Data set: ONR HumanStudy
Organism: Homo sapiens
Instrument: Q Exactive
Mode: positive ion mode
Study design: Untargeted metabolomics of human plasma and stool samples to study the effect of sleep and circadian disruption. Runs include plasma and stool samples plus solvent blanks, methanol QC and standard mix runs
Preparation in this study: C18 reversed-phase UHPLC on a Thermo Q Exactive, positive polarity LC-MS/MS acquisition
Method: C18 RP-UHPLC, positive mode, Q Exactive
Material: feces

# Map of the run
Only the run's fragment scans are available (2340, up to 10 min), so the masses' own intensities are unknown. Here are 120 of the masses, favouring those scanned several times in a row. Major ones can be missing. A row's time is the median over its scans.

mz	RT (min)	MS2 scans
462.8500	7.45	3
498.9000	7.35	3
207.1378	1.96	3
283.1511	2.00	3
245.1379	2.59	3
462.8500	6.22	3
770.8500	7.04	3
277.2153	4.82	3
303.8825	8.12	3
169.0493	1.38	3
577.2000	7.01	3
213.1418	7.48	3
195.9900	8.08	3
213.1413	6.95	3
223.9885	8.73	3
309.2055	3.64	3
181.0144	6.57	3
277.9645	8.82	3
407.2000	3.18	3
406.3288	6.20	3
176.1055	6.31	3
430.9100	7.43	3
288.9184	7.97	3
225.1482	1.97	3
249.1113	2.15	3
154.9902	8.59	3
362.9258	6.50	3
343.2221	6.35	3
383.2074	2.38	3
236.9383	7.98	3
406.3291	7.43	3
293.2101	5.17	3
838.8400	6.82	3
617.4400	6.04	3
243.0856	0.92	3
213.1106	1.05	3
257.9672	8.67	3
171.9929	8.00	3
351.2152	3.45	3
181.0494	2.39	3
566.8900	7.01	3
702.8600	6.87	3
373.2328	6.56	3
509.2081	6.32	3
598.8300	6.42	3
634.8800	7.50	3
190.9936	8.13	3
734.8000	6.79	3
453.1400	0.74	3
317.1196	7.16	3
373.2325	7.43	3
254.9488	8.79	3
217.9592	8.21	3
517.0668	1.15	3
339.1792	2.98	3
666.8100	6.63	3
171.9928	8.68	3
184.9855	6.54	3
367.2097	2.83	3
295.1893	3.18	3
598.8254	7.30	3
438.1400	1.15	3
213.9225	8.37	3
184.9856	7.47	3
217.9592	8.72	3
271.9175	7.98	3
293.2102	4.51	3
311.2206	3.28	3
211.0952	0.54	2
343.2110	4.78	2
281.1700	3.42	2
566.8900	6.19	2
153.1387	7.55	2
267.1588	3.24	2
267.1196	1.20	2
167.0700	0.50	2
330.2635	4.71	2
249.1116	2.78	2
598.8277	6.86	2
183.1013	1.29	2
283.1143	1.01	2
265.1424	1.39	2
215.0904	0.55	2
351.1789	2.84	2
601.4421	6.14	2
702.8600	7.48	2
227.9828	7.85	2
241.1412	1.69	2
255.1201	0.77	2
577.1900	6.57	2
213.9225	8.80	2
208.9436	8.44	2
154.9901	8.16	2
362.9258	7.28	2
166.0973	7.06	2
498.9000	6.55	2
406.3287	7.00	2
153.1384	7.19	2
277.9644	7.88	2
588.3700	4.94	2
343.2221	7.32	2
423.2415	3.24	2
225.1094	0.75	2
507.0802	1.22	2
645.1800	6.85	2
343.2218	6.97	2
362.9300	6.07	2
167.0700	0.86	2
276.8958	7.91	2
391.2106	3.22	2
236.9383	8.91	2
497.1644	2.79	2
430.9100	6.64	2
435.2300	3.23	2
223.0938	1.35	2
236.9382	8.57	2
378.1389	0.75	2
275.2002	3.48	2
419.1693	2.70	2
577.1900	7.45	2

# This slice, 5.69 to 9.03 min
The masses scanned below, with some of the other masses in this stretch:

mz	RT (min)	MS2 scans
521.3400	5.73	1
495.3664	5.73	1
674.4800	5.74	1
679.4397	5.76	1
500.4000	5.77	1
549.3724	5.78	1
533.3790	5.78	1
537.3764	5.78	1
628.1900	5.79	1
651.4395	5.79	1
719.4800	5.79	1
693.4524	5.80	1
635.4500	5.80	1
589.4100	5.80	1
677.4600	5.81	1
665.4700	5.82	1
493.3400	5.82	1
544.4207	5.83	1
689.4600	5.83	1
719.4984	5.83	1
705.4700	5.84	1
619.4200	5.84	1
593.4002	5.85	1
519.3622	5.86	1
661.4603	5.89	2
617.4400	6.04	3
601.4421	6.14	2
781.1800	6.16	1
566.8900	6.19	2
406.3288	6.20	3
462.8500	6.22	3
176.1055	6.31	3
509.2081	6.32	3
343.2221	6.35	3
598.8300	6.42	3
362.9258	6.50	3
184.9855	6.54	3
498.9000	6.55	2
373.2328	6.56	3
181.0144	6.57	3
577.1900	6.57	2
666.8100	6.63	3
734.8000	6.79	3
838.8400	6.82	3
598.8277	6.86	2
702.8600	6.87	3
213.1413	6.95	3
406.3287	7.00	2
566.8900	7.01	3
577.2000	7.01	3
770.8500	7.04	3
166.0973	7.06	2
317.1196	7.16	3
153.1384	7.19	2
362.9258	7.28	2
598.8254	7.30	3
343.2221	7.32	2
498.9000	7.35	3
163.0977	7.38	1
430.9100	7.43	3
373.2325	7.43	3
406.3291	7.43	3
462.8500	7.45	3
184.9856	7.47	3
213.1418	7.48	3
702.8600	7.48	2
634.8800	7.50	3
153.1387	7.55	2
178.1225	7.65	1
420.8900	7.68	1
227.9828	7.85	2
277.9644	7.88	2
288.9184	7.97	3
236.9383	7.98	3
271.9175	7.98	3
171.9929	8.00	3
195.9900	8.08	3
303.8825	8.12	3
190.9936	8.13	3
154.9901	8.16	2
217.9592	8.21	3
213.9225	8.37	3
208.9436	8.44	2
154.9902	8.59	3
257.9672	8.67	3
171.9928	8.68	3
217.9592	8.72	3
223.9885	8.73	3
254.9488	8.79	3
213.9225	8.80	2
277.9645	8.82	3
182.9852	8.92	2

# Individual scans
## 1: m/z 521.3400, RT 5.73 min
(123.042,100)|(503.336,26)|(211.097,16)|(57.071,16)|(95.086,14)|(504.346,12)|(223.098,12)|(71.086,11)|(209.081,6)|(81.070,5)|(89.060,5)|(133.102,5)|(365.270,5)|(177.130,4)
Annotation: Likely formula C28H50O7 ([M+Na]+, ion C28H50NaO7+). This scan alone may not settle the call. Estimated probability 0.71.
Assigned peaks: 57.071 C4H9+; 71.086 C5H11+; 81.070 C6H9+; 95.086 C7H11+; 123.042 C5H8NaO2+; 133.102 C10H13+; 209.081 C11H13O4+; 211.097 C11H15O4+; 223.098 C12H15O4+; 365.270 C22H37O4+; 503.336 C28H48NaO6+

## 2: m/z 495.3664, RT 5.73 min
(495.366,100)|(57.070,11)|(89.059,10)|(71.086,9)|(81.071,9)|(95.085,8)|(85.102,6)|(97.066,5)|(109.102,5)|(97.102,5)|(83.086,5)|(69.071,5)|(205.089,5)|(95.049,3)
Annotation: Low-mass fragments fit 109.102 C8H13+, 97.102 C7H13+, 97.066 C6H9O+, 95.085 C7H11+, 89.059 C4H9O2+, 85.102 C6H13+, 83.086 C6H11+, 81.071 C6H9+, 71.086 C5H11+, 69.071 C5H9+, 57.070 C4H9+.

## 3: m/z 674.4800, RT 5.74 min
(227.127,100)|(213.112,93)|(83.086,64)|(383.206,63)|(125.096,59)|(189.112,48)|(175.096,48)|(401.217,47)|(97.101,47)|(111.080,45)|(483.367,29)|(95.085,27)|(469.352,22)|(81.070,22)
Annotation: Tentative composition C36H68NO10+.
Assigned peaks: 81.070 C6H9+; 83.086 C6H11+; 95.085 C7H11+; 97.101 C7H13+; 111.080 C7H11O+; 175.096 C8H15O4+; 189.112 C9H17O4+; 213.112 C11H17O4+; 227.127 C12H19O4+; 401.217 C20H33O8+; 469.352 C27H49O6+; 483.367 C28H51O6+

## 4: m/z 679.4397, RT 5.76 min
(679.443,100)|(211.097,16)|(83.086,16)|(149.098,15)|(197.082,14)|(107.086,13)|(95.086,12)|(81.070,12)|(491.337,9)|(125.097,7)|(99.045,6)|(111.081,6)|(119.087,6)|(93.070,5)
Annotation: Tentative composition C36H64NaO10+.
Assigned peaks: 81.070 C6H9+; 83.086 C6H11+; 93.070 C7H9+; 95.086 C7H11+; 99.045 C5H7O2+; 107.086 C8H11+; 111.081 C7H11O+; 119.087 C9H11+; 197.082 C10H13O4+; 211.097 C11H15O4+; 679.443 C36H64NaO10+ (precursor)

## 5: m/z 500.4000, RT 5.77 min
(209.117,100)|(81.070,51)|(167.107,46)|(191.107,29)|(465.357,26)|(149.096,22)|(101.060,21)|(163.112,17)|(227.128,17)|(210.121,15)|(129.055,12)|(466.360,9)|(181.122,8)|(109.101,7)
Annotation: Low-mass fragments fit 109.101 C8H13+, 81.070 C6H9+.

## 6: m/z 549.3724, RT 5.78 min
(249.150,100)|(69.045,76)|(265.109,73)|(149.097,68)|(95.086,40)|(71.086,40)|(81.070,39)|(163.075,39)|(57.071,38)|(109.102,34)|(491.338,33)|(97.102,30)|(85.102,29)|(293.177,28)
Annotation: Tentative composition C30H54NaO7+. This ion alone may not settle the call. Estimated probability 0.71.
Assigned peaks: 57.071 C4H9+; 71.086 C5H11+; 81.070 C6H9+; 85.102 C6H13+; 95.086 C7H11+; 97.102 C7H13+; 109.102 C8H13+; 163.075 C10H11O2+; 249.150 C15H21O3+; 265.109 C14H17O5+; 293.177 C17H25O4+

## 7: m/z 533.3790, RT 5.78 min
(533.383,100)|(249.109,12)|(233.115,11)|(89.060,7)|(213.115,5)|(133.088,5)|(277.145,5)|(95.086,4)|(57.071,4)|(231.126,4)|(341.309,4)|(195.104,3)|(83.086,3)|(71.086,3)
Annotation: Likely formula C30H54O6 ([M+Na]+, ion C30H54NaO6+). This ion alone may not settle the call. Estimated probability 0.77.
Assigned peaks: 57.071 C4H9+; 71.086 C5H11+; 83.086 C6H11+; 95.086 C7H11+; 233.115 C12H18NaO3+; 249.109 C12H18NaO4+; 277.145 C16H21O4+; 533.383 C30H54NaO6+ (precursor)

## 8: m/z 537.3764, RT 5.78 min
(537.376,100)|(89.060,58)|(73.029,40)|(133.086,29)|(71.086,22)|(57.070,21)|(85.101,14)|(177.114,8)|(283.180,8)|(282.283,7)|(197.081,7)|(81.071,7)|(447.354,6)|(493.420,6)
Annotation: Tentative composition C29H54NaO7+.
Assigned peaks: 57.070 C4H9+; 71.086 C5H11+; 73.029 C3H5O2+; 81.071 C6H9+; 85.101 C6H13+; 197.081 C10H13O4+; 537.376 C29H54NaO7+ (precursor)

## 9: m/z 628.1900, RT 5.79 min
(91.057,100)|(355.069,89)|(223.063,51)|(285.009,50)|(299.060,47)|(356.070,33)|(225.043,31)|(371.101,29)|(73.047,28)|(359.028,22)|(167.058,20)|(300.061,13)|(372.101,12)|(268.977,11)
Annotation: Likely siloxane background ion. Estimated probability 0.95.

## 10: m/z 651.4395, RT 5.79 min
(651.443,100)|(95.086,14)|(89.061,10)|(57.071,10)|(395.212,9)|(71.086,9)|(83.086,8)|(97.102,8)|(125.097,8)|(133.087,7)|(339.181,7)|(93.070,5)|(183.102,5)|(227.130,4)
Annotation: Tentative composition C35H64NaO9+.
Assigned peaks: 57.071 C4H9+; 71.086 C5H11+; 83.086 C6H11+; 93.070 C7H9+; 95.086 C7H11+; 97.102 C7H13+; 183.102 C10H15O3+; 227.130 C12H19O4+; 651.443 C35H64NaO9+ (precursor)

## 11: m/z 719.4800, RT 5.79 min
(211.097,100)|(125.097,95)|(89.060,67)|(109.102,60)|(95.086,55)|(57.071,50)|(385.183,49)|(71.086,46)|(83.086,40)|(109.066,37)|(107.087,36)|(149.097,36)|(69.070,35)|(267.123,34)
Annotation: Low-mass fragments fit 109.102 C8H13+, 109.066 C7H9O+, 107.087 C8H11+, 95.086 C7H11+, 89.060 C4H9O2+, 83.086 C6H11+, 71.086 C5H11+, 69.070 C5H9+, 57.071 C4H9+.

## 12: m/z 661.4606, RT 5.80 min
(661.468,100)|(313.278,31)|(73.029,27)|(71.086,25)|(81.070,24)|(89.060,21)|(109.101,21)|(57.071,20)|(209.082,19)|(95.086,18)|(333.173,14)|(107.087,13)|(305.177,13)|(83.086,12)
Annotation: Low-mass fragments fit 109.101 C8H13+, 107.087 C8H11+, 95.086 C7H11+, 89.060 C4H9O2+, 83.086 C6H11+, 81.070 C6H9+, 73.029 C3H5O2+, 71.086 C5H11+, 57.071 C4H9+.

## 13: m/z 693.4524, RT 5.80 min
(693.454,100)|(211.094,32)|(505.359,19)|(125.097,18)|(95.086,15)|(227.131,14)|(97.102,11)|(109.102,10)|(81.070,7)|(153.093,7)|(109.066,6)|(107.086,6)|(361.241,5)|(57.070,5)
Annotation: Tentative composition C37H66NaO10+.
Assigned peaks: 57.070 C4H9+; 81.070 C6H9+; 95.086 C7H11+; 97.102 C7H13+; 107.086 C8H11+; 109.066 C7H9O+; 109.102 C8H13+; 211.094 C9H16NaO4+; 693.454 C37H66NaO10+ (precursor)

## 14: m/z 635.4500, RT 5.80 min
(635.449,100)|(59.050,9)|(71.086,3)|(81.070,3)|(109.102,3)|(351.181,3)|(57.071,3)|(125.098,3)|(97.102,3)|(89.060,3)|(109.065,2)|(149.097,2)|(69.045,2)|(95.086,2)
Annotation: Low-mass fragments fit 109.102 C8H13+, 97.102 C7H13+, 95.086 C7H11+, 89.060 C4H9O2+, 81.070 C6H9+, 71.086 C5H11+, 69.045 C3H5N2+, 59.050 C3H7O+, 57.071 C4H9+. Ranked ion formulas (unconfirmed): C37H63O8+, score 0.36.

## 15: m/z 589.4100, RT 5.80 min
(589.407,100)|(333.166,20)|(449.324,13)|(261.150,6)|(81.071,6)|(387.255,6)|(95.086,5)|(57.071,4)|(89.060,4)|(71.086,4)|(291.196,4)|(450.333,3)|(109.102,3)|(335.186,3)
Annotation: Tentative composition C33H58NaO7+. Estimated probability 0.81.
Assigned peaks: 57.071 C4H9+; 71.086 C5H11+; 81.071 C6H9+; 95.086 C7H11+; 109.102 C8H13+; 261.150 C16H21O3+; 291.196 C18H27O3+; 333.166 C17H26NaO5+; 589.407 C33H58NaO7+ (precursor)

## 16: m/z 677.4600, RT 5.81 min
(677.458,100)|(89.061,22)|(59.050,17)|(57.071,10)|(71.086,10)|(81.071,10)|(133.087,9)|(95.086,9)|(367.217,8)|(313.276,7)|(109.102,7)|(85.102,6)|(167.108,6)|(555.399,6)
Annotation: Tentative composition C34H70KO10+. This ion alone may not settle the call. Estimated probability 0.67.
Assigned peaks: 57.071 C4H9+; 59.050 C3H7O+; 71.086 C5H11+; 81.071 C6H9+; 85.102 C6H13+; 95.086 C7H11+; 109.102 C8H13+; 167.108 C10H15O2+; 313.276 C19H37O3+; 555.399 C30H60KO6+; 677.458 C34H70KO10+ (precursor)

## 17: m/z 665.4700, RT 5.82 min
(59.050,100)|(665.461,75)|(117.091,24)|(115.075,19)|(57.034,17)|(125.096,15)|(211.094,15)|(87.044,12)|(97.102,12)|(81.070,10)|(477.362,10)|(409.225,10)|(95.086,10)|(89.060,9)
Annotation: Low-mass fragments fit 97.102 C7H13+, 95.086 C7H11+, 89.060 C4H9O2+, 87.044 C4H7O2+, 81.070 C6H9+, 59.050 C3H7O+, 57.034 C3H5O+.

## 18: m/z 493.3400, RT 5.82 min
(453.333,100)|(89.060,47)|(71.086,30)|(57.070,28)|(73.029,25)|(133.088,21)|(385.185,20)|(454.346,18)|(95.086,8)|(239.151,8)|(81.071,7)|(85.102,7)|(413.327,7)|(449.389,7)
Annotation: Low-mass fragments fit 95.086 C7H11+, 89.060 C4H9O2+, 85.102 C6H13+, 81.071 C6H9+, 73.029 C3H5O2+, 71.086 C5H11+, 57.070 C4H9+.

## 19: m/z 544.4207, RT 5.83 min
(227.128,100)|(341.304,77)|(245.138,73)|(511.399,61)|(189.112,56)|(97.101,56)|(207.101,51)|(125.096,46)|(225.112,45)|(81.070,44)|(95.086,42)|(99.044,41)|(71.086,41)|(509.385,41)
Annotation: Likely formula C30H54O7 ([M+NH4]+, ion C30H58NO7+). This scan alone may not settle the call. Estimated probability 0.79.
Assigned peaks: 71.086 C5H11+; 81.070 C6H9+; 95.086 C7H11+; 97.101 C7H13+; 99.044 C5H7O2+; 189.112 C9H17O4+; 207.101 C12H15O3+; 225.112 C12H17O4+; 227.128 C12H19O4+; 245.138 C12H21O5+; 341.304 C21H41O3+; 509.385 C30H53O6+

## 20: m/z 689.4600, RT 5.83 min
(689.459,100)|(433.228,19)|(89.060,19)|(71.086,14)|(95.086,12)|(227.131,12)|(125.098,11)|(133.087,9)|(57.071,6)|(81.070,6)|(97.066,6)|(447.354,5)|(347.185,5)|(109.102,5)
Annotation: Low-mass fragments fit 109.102 C8H13+, 95.086 C7H11+, 89.060 C4H9O2+, 81.070 C6H9+, 71.086 C5H11+, 57.071 C4H9+.

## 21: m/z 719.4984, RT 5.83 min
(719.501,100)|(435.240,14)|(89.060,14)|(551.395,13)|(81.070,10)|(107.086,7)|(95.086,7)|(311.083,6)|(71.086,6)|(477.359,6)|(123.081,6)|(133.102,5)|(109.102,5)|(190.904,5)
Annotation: Low-mass fragments fit 133.102 C10H13+, 109.102 C8H13+, 107.086 C8H11+, 95.086 C7H11+, 89.060 C4H9O2+, 81.070 C6H9+, 71.086 C5H11+.

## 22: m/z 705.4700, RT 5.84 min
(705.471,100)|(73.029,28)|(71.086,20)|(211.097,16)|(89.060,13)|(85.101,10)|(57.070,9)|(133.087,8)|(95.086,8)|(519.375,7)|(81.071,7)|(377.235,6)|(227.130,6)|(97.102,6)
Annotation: Low-mass fragments fit 97.102 C7H13+, 95.086 C7H11+, 89.060 C4H9O2+, 85.101 C6H13+, 81.071 C6H9+, 73.029 C3H5O2+, 71.086 C5H11+, 57.070 C4H9+.

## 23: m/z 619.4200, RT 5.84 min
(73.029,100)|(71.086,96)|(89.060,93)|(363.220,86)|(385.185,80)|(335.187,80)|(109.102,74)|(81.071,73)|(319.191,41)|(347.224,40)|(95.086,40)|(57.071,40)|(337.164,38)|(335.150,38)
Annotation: Low-mass fragments fit 109.102 C8H13+, 95.086 C7H11+, 89.060 C4H9O2+, 81.071 C6H9+, 73.029 C3H5O2+, 71.086 C5H11+, 57.071 C4H9+. Ranked ion formulas (unconfirmed): C36H59O8+, score 0.43.

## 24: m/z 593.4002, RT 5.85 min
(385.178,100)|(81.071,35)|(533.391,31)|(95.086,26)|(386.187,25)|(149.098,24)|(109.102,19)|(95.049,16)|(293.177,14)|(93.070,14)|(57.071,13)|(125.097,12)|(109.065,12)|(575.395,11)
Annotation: Low-mass fragments fit 109.102 C8H13+, 95.086 C7H11+, 93.070 C7H9+, 81.071 C6H9+, 57.071 C4H9+. Ranked ion formulas (unconfirmed): C29H57N2O10+, score 0.10.

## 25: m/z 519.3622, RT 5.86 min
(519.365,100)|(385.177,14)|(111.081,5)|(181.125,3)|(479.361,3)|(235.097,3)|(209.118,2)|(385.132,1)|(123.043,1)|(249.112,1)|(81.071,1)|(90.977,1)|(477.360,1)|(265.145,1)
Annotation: Low-mass fragments fit 111.081 C7H11O+, 81.071 C6H9+.

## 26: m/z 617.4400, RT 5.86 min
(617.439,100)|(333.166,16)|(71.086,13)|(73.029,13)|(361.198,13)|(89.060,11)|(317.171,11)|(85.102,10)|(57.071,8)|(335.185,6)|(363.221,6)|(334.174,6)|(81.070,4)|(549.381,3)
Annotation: Tentative composition C35H62NaO7+. This ion alone may not settle the call. Estimated probability 0.51.
Assigned peaks: 57.071 C4H9+; 71.086 C5H11+; 73.029 C3H5O2+; 81.070 C6H9+; 85.102 C6H13+; 317.171 C17H26NaO4+; 361.198 C19H30NaO5+; 617.439 C35H62NaO7+ (precursor)

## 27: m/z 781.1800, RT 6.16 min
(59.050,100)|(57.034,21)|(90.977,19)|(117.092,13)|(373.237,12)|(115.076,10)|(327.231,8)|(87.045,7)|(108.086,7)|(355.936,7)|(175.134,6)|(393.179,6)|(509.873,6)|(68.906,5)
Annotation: Low-mass fragments fit 117.092 C6H13O2+, 115.076 C6H11O2+, 87.045 C4H7O2+, 59.050 C3H7O+, 57.034 C3H5O+.

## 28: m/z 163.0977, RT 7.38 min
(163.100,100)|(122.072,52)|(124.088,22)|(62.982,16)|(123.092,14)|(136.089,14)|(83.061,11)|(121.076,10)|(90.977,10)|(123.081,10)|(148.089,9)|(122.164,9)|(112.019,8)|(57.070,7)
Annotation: Low-mass fragments fit 83.061 C4H7N2+, 57.070 C4H9+.

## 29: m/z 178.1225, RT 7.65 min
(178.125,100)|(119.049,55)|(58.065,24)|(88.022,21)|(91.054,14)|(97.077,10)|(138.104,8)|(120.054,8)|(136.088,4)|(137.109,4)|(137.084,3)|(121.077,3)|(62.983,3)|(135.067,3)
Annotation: Mass differences fit C3H9N to 119.049. Low-mass fragments fit 137.109 C8H13N2+, 91.054 C7H7+, 58.065 C3H8N+.

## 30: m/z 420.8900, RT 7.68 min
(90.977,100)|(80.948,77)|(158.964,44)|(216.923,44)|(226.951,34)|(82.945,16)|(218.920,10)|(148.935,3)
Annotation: Likely inorganic or metal-containing ion. Estimated probability 0.80.

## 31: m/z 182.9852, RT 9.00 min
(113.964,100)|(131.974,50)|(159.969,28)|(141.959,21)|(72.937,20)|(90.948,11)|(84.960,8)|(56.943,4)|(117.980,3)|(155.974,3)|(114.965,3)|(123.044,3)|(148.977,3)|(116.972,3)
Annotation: Likely inorganic or metal-containing ion. Estimated probability 0.80.

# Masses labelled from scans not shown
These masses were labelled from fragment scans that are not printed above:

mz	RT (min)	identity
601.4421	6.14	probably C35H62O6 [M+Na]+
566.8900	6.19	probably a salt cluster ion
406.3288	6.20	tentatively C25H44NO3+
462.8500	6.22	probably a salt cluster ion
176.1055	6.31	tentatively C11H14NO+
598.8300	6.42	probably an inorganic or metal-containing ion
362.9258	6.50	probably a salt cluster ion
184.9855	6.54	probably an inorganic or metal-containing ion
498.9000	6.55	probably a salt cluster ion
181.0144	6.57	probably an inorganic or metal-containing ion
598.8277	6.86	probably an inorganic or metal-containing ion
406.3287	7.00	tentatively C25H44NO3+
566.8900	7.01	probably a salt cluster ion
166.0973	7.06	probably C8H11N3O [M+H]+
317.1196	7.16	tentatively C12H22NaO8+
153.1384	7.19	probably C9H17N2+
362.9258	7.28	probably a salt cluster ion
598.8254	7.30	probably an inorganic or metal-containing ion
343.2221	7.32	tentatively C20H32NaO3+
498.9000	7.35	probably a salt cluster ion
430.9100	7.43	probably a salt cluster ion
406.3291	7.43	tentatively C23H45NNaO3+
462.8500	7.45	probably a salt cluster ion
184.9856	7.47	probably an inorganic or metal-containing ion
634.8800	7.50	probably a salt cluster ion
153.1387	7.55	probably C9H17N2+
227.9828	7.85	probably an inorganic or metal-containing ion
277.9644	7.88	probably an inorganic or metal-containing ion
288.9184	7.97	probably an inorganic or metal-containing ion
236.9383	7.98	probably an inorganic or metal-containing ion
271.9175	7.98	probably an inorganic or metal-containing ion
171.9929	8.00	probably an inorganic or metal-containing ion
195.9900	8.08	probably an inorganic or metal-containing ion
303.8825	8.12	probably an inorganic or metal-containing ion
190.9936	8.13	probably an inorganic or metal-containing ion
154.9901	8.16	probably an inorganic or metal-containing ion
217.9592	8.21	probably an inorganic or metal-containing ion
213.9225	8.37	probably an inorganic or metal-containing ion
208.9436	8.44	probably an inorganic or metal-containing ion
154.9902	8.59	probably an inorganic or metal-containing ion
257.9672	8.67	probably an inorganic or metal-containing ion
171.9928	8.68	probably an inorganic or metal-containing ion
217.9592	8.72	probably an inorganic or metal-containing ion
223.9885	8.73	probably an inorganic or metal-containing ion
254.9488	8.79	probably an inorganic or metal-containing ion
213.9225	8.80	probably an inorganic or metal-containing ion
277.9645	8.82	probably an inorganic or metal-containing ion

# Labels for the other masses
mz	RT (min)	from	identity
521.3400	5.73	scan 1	probably C28H50O7 [M+Na]+
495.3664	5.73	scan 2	unlabelled
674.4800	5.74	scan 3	tentatively C36H68NO10+
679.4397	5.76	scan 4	tentatively C36H64NaO10+
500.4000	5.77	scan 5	unlabelled
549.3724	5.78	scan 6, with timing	probably [M+Na]+ of the molecule that gives 544.4207 (C30H54O7)
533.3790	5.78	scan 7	probably C30H54O6 [M+Na]+
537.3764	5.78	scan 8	tentatively C29H54NaO7+
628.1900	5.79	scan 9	probably a siloxane background ion
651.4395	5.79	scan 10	tentatively C35H64NaO9+
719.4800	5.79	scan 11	unlabelled
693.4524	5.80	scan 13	tentatively C37H66NaO10+
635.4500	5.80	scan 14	unlabelled
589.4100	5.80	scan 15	tentatively C33H58NaO7+
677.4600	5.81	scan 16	tentatively C34H70KO10+
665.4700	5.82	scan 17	unlabelled
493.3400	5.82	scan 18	unlabelled
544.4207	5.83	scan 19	probably C30H54O7 [M+NH4]+
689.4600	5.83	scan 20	unlabelled
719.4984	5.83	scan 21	unlabelled
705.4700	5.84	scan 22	unlabelled
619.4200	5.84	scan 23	unlabelled
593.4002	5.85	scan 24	unlabelled
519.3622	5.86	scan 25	unlabelled
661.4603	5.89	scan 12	unlabelled
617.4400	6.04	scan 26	tentatively C35H62NaO7+
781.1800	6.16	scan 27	unlabelled
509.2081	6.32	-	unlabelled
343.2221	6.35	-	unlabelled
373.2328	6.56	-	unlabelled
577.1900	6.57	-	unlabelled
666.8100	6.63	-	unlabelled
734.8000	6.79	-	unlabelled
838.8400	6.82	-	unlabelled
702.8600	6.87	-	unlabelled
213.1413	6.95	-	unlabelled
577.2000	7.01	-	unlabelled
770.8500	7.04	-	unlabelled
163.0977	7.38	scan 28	unlabelled
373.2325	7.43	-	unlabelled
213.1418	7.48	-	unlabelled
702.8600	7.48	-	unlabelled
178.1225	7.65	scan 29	unlabelled
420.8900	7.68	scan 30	probably an inorganic or metal-containing ion
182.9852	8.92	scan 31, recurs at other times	probably an inorganic or metal-containing ion (perhaps background, or a peak's tail)

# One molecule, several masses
- At 5.83 min, 2 masses probably come from one molecule, C30H54O7: 544.4207 [M+NH4]+ and 549.3724 [M+Na]+.